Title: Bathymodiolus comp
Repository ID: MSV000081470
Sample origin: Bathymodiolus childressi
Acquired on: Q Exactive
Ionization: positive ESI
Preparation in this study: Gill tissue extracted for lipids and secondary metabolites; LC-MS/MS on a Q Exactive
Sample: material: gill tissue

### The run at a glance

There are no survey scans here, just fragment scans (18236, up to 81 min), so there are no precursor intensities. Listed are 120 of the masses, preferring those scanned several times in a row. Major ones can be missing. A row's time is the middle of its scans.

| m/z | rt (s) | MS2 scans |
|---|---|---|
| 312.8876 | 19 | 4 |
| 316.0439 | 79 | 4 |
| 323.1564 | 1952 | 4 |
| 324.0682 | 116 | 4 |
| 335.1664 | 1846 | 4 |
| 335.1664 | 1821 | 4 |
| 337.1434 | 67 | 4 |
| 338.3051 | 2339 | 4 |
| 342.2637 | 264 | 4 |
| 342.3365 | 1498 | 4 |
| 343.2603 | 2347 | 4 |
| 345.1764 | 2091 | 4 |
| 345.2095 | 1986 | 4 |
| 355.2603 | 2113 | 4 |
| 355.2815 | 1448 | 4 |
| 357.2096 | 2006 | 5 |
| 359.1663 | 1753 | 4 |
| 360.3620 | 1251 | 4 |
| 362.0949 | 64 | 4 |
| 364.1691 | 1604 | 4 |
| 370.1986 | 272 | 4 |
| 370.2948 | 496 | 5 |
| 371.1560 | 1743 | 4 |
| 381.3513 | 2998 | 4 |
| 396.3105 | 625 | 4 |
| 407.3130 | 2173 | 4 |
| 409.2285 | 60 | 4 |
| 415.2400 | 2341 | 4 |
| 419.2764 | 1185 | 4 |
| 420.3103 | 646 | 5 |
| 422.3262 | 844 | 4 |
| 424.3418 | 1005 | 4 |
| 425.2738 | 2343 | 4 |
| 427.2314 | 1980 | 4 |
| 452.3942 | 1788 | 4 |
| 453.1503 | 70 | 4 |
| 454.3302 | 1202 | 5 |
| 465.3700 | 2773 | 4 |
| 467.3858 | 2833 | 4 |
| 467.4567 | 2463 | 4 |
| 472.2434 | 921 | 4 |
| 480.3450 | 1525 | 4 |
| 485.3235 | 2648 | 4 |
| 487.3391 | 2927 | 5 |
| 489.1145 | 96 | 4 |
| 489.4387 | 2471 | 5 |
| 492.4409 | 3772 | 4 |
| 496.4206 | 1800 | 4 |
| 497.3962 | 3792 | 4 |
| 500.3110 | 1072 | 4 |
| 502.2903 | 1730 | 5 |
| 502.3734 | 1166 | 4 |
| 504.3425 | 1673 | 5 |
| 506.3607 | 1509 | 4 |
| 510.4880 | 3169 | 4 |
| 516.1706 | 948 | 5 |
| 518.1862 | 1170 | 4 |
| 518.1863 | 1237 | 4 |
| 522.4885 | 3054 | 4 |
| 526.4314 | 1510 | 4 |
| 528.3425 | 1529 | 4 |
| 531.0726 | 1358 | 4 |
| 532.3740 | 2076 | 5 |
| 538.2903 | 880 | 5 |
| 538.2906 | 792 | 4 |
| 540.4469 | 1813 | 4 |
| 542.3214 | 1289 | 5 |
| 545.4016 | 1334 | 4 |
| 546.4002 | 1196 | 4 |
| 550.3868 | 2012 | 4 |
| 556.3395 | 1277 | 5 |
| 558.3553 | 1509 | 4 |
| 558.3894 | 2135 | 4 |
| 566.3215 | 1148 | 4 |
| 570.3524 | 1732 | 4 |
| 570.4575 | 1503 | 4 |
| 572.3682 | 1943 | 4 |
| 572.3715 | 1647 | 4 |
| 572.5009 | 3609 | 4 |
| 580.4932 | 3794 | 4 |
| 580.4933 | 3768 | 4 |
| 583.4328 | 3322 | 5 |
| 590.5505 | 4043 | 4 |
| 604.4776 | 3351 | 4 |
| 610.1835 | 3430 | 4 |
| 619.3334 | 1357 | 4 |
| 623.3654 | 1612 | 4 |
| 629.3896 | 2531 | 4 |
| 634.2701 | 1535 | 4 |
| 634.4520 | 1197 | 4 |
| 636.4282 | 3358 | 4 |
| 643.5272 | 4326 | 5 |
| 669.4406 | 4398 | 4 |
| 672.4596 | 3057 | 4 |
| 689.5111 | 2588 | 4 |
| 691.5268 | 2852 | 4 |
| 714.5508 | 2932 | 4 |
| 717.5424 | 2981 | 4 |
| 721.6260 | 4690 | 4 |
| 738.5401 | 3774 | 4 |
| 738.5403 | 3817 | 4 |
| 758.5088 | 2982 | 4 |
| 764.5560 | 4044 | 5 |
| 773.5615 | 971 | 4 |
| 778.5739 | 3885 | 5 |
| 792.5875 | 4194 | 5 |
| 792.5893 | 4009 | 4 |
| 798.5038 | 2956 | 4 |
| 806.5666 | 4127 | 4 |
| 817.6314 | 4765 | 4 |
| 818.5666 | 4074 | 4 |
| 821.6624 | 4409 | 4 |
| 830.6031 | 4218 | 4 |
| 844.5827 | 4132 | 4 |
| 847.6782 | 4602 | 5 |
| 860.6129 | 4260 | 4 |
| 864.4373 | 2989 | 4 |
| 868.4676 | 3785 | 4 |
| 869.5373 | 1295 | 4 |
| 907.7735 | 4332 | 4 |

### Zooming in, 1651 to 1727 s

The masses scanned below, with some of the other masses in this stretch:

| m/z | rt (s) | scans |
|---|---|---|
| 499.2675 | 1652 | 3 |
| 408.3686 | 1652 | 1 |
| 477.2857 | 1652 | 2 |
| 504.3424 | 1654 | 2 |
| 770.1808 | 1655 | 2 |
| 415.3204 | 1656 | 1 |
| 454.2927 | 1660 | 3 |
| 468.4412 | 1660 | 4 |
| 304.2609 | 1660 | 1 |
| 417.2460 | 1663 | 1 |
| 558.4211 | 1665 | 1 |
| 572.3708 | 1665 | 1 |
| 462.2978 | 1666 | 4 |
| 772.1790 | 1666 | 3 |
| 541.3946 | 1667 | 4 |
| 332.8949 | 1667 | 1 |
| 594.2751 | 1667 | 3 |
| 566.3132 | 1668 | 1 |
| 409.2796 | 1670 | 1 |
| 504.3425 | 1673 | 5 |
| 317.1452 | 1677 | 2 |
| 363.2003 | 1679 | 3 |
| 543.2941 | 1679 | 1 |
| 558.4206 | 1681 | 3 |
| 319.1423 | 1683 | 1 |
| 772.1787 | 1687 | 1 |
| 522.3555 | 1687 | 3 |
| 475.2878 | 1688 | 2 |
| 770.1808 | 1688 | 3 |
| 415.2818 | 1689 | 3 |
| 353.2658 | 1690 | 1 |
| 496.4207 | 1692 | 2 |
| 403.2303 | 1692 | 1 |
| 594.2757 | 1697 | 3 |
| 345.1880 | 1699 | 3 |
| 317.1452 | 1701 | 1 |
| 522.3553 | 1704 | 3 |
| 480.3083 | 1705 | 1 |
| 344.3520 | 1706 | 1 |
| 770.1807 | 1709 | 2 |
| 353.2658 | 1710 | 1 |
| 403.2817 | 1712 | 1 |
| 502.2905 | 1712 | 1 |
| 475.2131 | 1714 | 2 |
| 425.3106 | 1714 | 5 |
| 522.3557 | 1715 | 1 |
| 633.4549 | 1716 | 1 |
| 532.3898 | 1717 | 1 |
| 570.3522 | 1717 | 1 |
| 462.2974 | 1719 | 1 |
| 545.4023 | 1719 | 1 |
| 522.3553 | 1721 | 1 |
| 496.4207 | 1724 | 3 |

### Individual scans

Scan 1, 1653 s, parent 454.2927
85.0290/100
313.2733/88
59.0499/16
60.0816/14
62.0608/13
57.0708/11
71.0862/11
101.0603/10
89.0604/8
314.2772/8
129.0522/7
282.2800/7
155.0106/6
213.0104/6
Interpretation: lysophosphatidylethanolamine; LPE 16:0; C21H44NO7P; [M+H]+.
Peak assignments: 57.0708 C4H9+; 59.0499 C3H7O+; 62.0608 C2H8NO+; 71.0862 C5H11+; 85.0290 C4H5O2+; 89.0604 C4H9O2+; 101.0603 C5H9O2+; 155.0106 C3H8O5P+; 282.2800 C18H36NO+

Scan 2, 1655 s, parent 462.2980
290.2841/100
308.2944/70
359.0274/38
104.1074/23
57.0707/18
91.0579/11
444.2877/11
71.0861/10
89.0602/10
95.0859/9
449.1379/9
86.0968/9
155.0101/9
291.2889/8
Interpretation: Best ion formula, uncertain: C23H45NO6P+. Confidence 0.71.
Peak assignments: 57.0707 C4H9+; 71.0861 C5H11+; 86.0968 C5H12N+; 95.0859 C7H11+; 104.1074 C5H14NO+; 155.0101 C3H8O5P+; 290.2841 C20H36N+; 444.2877 C23H43NO5P+

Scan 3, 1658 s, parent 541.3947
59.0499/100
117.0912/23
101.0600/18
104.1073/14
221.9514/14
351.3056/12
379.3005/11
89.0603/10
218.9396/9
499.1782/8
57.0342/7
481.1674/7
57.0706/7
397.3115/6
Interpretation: Likely PPG (9), CC(O)COC(C)COC(C)COC(C)COC(C)COC(C)COC(C)COC(C)COC(C)CO or a close isomer (C27H56O10, [M+H]+). Confidence 0.75. Likely class: Organooxygen compounds.
Peak assignments: 57.0342 C3H5O+; 57.0706 C4H9+; 59.0499 C3H7O+; 89.0603 C4H9O2+; 101.0600 C5H9O2+; 117.0912 C6H13O2+
Candidates for C27H56O10 [M+H]+, with the chance of each: 0.48 PPG (9), CC(O)COC(C)COC(C)COC(C)COC(C)COC(C)COC(C)COC(C)COC(C)CO; 0.52 not listed

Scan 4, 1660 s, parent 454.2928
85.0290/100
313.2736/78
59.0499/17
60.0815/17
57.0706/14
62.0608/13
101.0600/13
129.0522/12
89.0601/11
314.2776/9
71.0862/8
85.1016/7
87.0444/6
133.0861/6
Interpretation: Lipid: LPE 16:0 (C21H44NO7P, [M+H]+).
Peak assignments: 57.0706 C4H9+; 59.0499 C3H7O+; 62.0608 C2H8NO+; 71.0862 C5H11+; 85.0290 C4H5O2+; 85.1016 C6H13+; 87.0444 C4H7O2+; 89.0601 C4H9O2+; 101.0600 C5H9O2+; 133.0861 C6H13O3+; 313.2736 C19H37O3+

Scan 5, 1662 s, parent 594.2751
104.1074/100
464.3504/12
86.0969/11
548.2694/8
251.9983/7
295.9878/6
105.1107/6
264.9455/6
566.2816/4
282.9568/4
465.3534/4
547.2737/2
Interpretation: Small ions: 104.1074 C5H14NO+, 86.0969 C5H12N+. Possible markers: 104.1074 (choline). No confident formula. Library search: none.

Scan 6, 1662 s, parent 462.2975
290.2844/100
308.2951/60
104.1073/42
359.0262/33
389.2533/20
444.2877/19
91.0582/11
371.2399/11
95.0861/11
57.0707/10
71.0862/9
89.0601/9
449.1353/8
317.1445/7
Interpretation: Best ion formula, uncertain: C23H45NO6P+. Confidence 0.71.
Peak assignments: 57.0707 C4H9+; 71.0862 C5H11+; 95.0861 C7H11+; 104.1073 C5H14NO+; 290.2844 C20H36N+; 308.2951 C20H38NO+; 444.2877 C23H43NO5P+

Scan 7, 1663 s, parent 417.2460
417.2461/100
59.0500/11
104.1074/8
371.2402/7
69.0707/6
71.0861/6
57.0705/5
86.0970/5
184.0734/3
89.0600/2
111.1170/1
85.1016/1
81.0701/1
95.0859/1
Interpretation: Small ions: 111.1170 C8H15+, 104.1074 C5H14NO+, 95.0859 C7H11+, 89.0600 C4H9O2+, 86.0970 C5H12N+, 85.1016 C6H13+, 81.0701 C6H9+, 71.0861 C5H11+, 57.0705 C4H9+. Possible markers: 104.1074 (choline). No confident formula. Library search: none.

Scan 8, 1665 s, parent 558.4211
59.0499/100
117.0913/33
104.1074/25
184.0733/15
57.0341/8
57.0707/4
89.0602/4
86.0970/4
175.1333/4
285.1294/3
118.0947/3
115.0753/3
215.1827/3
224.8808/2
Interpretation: The ion is C27H60NO10+. Confidence 0.96. Likely class: Organooxygen compounds.
Peak assignments: 57.0341 C3H5O+; 57.0707 C4H9+; 59.0499 C3H7O+; 89.0602 C4H9O2+; 117.0913 C6H13O2+; 175.1333 C9H19O3+

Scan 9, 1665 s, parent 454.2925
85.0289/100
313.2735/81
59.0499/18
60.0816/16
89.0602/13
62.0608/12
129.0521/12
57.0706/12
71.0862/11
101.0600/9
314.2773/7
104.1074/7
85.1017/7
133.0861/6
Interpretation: [M+H]+ of LPE 16:0, C21H44NO7P (rule-based lipid annotation).
Peak assignments: 57.0706 C4H9+; 59.0499 C3H7O+; 62.0608 C2H8NO+; 71.0862 C5H11+; 85.0289 C4H5O2+; 85.1017 C6H13+; 89.0602 C4H9O2+; 101.0600 C5H9O2+; 133.0861 C6H13O3+

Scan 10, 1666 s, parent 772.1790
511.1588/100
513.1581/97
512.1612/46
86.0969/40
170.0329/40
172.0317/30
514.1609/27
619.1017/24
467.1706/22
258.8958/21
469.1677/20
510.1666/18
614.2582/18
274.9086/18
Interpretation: Small ions: 86.0969 C5H12N+. Possible markers: 86.0969 (leucine or isoleucine immonium). No confident formula. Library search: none.

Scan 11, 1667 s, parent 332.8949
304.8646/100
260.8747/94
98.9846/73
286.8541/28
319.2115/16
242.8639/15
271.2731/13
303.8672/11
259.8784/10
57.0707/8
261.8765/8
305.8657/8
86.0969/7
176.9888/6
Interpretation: Likely inorganic or metal-containing ion. Confidence 0.80.

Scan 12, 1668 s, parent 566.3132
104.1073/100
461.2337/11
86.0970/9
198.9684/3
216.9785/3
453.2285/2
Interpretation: Small ions: 104.1073 C5H14NO+, 86.0970 C5H12N+. Possible markers: 104.1073 (choline). Ranked ion formulas (unconfirmed): C28H49NNaO7S+ 0.13. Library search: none.

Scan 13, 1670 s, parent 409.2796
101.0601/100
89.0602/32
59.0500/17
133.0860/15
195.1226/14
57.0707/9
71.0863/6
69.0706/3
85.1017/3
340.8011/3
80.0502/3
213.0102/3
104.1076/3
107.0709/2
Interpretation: C20H41O8+; most likely C20H40O8 as [M+H]+. No structure assigned. Confidence 0.94. Likely class: Carboxylic acids and derivatives.
Peak assignments: 57.0707 C4H9+; 59.0500 C3H7O+; 71.0863 C5H11+; 89.0602 C4H9O2+; 101.0601 C5H9O2+; 133.0860 C6H13O3+; 195.1226 C8H19O5+

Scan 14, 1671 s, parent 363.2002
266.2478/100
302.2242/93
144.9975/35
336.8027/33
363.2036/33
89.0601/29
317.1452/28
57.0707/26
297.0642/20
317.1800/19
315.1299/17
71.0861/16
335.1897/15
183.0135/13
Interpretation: Small ions: 89.0601 C4H9O2+, 71.0861 C5H11+. Possible markers: 89.0601 (polyethylene glycol unit). No confident formula. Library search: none.

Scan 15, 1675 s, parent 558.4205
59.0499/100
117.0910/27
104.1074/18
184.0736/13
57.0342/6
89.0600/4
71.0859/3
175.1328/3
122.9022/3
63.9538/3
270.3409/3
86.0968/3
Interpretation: Best structure, with high confidence: PPG (9), CC(O)COC(C)COC(C)COC(C)COC(C)COC(C)COC(C)COC(C)COC(C)CO (C27H56O10, [M+NH4]+). Confidence 0.92. Likely class: Organooxygen compounds.
Peak assignments: 57.0342 C3H5O+; 59.0499 C3H7O+; 89.0600 C4H9O2+ (piece *COC(C)CO); 117.0910 C6H13O2+
Candidates for C27H56O10 [M+NH4]+, with the chance of each: 0.92 PPG (9), CC(O)COC(C)COC(C)COC(C)COC(C)COC(C)COC(C)COC(C)COC(C)CO; 0.08 not listed

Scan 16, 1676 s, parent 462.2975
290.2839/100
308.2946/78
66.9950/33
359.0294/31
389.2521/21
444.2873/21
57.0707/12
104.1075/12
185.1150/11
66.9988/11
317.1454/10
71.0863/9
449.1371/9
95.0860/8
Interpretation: Best ion formula, uncertain: C23H45NO6P+.

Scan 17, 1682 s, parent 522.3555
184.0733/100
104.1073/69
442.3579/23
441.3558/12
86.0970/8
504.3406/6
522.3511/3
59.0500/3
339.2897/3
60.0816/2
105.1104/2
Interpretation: LPC 18:1, C26H52NO7P, [M+H]+; lysophosphatidylcholine by its class-specific fragments.
Peak assignments: 86.0970 C5H12N+; 104.1073 C5H14NO+; 184.0733 C5H15NO4P+; 522.3511 precursor

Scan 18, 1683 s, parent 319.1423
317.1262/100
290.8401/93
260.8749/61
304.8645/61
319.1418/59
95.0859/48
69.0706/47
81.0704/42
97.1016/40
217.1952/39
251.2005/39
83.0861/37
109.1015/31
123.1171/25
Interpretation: Small ions: 123.1171 C9H15+, 109.1015 C8H13+, 97.1016 C7H13+, 95.0859 C7H11+, 83.0861 C6H11+, 81.0704 C6H9+, 69.0706 C5H9+. No confident formula. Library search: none.

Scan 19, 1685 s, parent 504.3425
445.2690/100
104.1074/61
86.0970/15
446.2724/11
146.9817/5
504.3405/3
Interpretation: Tentatively the lipid LPC O-16:0 (C24H52NO6P, [M+Na]+). Confidence 0.64.
Peak assignments: 86.0970 C5H12N+; 104.1074 C5H14NO+; 146.9817 C2H5NaO4P+; 445.2690 C21H43NaO6P+; 504.3405 precursor

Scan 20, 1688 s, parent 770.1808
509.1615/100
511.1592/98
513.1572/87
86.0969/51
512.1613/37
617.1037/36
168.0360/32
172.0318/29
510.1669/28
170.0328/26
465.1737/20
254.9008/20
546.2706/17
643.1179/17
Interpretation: Small ions: 86.0969 C5H12N+. No confident formula. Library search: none.

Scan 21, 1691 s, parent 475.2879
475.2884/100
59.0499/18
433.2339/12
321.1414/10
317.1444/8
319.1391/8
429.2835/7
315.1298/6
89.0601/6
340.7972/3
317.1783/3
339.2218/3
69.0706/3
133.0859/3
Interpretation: Mass differences fit CH2O2 to 429.2835. Small ions: 133.0859 C6H13O3+, 89.0601 C4H9O2+, 69.0706 C5H9+. Possible markers: 133.0859 (polyethylene glycol unit), 89.0601 (polyethylene glycol unit). No confident formula. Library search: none.

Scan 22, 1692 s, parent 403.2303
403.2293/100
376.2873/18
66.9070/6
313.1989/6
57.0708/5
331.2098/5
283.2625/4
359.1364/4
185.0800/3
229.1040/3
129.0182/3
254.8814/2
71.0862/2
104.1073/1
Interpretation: Small ions: 104.1073 C5H14NO+, 71.0862 C5H11+. No confident formula. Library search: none.

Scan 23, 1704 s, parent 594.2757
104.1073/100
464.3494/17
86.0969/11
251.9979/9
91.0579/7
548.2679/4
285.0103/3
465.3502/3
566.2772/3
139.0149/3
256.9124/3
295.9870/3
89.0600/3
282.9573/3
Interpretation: Small ions: 104.1073 C5H14NO+, 86.0969 C5H12N+. Possible markers: 104.1073 (choline). No confident formula. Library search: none.

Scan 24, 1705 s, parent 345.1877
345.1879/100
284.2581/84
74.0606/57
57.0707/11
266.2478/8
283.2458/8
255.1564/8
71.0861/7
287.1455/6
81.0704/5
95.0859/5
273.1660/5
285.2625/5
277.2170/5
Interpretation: Small ions: 95.0859 C7H11+, 81.0704 C6H9+, 74.0606 C3H8NO+, 71.0861 C5H11+. No confident formula. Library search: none.

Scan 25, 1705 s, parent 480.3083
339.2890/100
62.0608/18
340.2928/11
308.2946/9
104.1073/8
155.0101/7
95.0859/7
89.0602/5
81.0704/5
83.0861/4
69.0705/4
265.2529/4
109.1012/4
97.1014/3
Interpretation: [M+H]+ of LPE 18:1, C23H46NO7P (rule-based lipid annotation).
Peak assignments: 62.0608 C2H8NO+; 69.0705 C5H9+; 81.0704 C6H9+; 83.0861 C6H11+; 89.0602 C4H9O2+; 95.0859 C7H11+; 155.0101 C3H8O5P+

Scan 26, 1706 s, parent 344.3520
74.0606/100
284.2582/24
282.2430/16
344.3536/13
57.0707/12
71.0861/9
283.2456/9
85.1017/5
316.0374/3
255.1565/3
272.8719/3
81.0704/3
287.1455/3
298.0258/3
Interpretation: Best ion formula, uncertain: C21H46NO2+. Confidence 0.51.
Peak assignments: 57.0707 C4H9+; 71.0861 C5H11+; 74.0606 C3H8NO+; 85.1017 C6H13+; 344.3536 precursor

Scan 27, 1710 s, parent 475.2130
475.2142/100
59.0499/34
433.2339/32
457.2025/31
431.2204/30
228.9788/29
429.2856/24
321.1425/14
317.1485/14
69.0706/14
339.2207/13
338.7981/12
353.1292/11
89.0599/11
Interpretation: Small ions: 89.0599 C4H9O2+, 69.0706 C5H9+. Possible markers: 89.0599 (polyethylene glycol unit). No confident formula. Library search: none.

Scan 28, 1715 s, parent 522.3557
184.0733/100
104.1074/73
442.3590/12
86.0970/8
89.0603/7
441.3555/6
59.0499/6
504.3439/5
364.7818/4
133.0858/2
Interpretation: LPC 18:1, C26H52NO7P, [M+H]+; lysophosphatidylcholine by its class-specific fragments.
Peak assignments: 59.0499 C3H7O+; 86.0970 C5H12N+; 104.1074 C5H14NO+; 184.0733 C5H15NO4P+

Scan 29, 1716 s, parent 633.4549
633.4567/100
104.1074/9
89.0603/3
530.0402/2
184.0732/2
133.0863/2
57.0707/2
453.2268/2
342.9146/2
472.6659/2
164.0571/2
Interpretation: Small ions: 164.0571 C6H6N5O+, 133.0863 C6H13O3+, 104.1074 C5H14NO+, 89.0603 C4H9O2+. Possible markers: 133.0863 (polyethylene glycol unit), 104.1074 (choline), 89.0603 (polyethylene glycol unit). No confident formula. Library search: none.

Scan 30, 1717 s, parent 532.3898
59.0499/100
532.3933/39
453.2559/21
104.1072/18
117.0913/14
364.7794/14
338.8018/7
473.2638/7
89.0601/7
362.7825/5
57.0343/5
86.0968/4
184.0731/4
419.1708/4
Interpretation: Small ions: 117.0913 C6H13O2+, 104.1072 C5H14NO+, 89.0601 C4H9O2+. Possible markers: 104.1072 (choline). No confident formula. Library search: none.

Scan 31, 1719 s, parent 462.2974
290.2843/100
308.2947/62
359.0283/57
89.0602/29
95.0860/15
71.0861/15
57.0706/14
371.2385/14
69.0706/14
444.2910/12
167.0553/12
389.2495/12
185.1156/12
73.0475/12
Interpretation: Best ion formula, uncertain: C23H45NO6P+. Confidence 0.71.
Peak assignments: 57.0706 C4H9+; 69.0706 C5H9+; 71.0861 C5H11+; 95.0860 C7H11+; 290.2843 C20H36N+; 308.2947 C20H38NO+

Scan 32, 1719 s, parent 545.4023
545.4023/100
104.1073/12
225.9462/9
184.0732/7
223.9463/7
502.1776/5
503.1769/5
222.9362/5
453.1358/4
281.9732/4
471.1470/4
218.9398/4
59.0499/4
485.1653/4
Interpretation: Small ions: 104.1073 C5H14NO+. Possible markers: 104.1073 (choline). No confident formula. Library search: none.

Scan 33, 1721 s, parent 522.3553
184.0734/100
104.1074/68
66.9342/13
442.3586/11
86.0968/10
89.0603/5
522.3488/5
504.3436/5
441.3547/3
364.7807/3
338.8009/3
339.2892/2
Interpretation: Level 3: LPC 18:1 | C26H52NO7P | [M+H]+.
Peak assignments: 86.0968 C5H12N+; 104.1074 C5H14NO+; 184.0734 C5H15NO4P+

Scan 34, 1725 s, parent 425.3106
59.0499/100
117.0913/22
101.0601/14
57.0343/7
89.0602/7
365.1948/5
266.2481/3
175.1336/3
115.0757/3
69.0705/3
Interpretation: PPG (7), C21H44O8, [M+H]+, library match (level 2). SMILES CC(O)COC(C)COC(C)COC(C)COC(C)COC(C)COC(C)CO. Class: Organic oxygen compounds / Organooxygen compounds.
Peak assignments: 57.0343 C3H5O+; 59.0499 C3H7O+; 89.0602 C4H9O2+ (piece *COC(C)CO); 115.0757 C6H11O2+; 117.0913 C6H13O2+; 175.1336 C9H19O3+

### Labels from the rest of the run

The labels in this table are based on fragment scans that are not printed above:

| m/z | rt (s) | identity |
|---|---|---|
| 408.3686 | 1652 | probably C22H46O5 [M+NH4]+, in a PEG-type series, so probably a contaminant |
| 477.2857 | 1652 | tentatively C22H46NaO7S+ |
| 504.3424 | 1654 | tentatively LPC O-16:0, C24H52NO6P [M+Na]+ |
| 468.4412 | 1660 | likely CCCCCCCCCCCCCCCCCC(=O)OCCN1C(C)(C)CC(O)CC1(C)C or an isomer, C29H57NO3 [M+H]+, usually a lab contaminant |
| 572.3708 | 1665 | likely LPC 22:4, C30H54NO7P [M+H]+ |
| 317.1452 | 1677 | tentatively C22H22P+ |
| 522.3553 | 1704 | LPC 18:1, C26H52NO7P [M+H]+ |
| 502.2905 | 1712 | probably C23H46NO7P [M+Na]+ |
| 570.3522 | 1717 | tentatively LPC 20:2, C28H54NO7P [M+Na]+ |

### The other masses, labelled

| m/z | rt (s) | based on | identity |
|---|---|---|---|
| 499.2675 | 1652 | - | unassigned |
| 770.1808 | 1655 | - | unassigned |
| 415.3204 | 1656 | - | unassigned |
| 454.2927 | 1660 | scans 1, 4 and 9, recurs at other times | LPE 16:0, C21H44NO7P [M+H]+ (perhaps background, or a peak's tail) |
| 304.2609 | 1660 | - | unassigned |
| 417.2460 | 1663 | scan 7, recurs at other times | unassigned (perhaps background, or a peak's tail) |
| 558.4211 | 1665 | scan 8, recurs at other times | C27H60NO10+ (perhaps background, or a peak's tail) |
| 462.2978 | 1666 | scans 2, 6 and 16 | tentatively C23H45NO6P+ |
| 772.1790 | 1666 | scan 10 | unassigned |
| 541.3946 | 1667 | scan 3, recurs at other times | likely PPG (9) or an isomer, C27H56O10 [M+H]+, usually a lab contaminant (perhaps background, or a peak's tail) |
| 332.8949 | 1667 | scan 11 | probably an inorganic or metal-containing ion |
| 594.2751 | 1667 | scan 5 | unassigned |
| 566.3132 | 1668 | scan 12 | unassigned |
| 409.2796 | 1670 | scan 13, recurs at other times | probably C20H40O8 [M+H]+ (perhaps background, or a peak's tail) |
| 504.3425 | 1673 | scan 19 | tentatively LPC O-16:0, C24H52NO6P [M+Na]+ |
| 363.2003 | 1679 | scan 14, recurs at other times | unassigned (perhaps background, or a peak's tail) |
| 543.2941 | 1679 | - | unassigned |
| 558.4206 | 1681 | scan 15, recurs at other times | PPG (9), C27H56O10 [M+NH4]+, usually a lab contaminant (perhaps background, or a peak's tail) |
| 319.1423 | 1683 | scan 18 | unassigned |
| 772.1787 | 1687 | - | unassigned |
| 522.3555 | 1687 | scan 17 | LPC 18:1, C26H52NO7P [M+H]+ |
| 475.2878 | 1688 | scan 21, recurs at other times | unassigned (perhaps background, or a peak's tail) |
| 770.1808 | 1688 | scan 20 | unassigned |
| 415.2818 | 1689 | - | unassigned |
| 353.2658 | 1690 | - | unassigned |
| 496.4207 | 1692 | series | likely an ethoxylated polymer, in a series 44.026 Da apart in neutral mass |
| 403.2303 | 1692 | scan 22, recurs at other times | unassigned (perhaps background, or a peak's tail) |
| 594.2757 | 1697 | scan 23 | unassigned |
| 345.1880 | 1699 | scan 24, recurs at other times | unassigned (perhaps background, or a peak's tail) |
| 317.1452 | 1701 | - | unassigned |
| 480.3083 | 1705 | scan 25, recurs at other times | LPE 18:1, C23H46NO7P [M+H]+ (perhaps background, or a peak's tail) |
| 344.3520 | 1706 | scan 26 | tentatively C21H46NO2+ |
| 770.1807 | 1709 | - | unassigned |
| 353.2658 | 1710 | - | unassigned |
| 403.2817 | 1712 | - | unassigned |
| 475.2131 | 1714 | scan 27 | unassigned |
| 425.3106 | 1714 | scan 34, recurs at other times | putatively PPG (7), C21H44O8 [M+H]+, usually a lab contaminant (perhaps background, or a peak's tail) |
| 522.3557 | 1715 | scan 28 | LPC 18:1, C26H52NO7P [M+H]+ |
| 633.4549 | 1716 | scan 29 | unassigned |
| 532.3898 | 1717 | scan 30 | unassigned |
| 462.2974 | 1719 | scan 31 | tentatively C23H45NO6P+ |
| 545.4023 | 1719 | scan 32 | unassigned |
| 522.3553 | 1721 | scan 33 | LPC 18:1, C26H52NO7P [M+H]+ |
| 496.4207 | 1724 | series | likely an ethoxylated polymer, in a series 44.026 Da apart in neutral mass |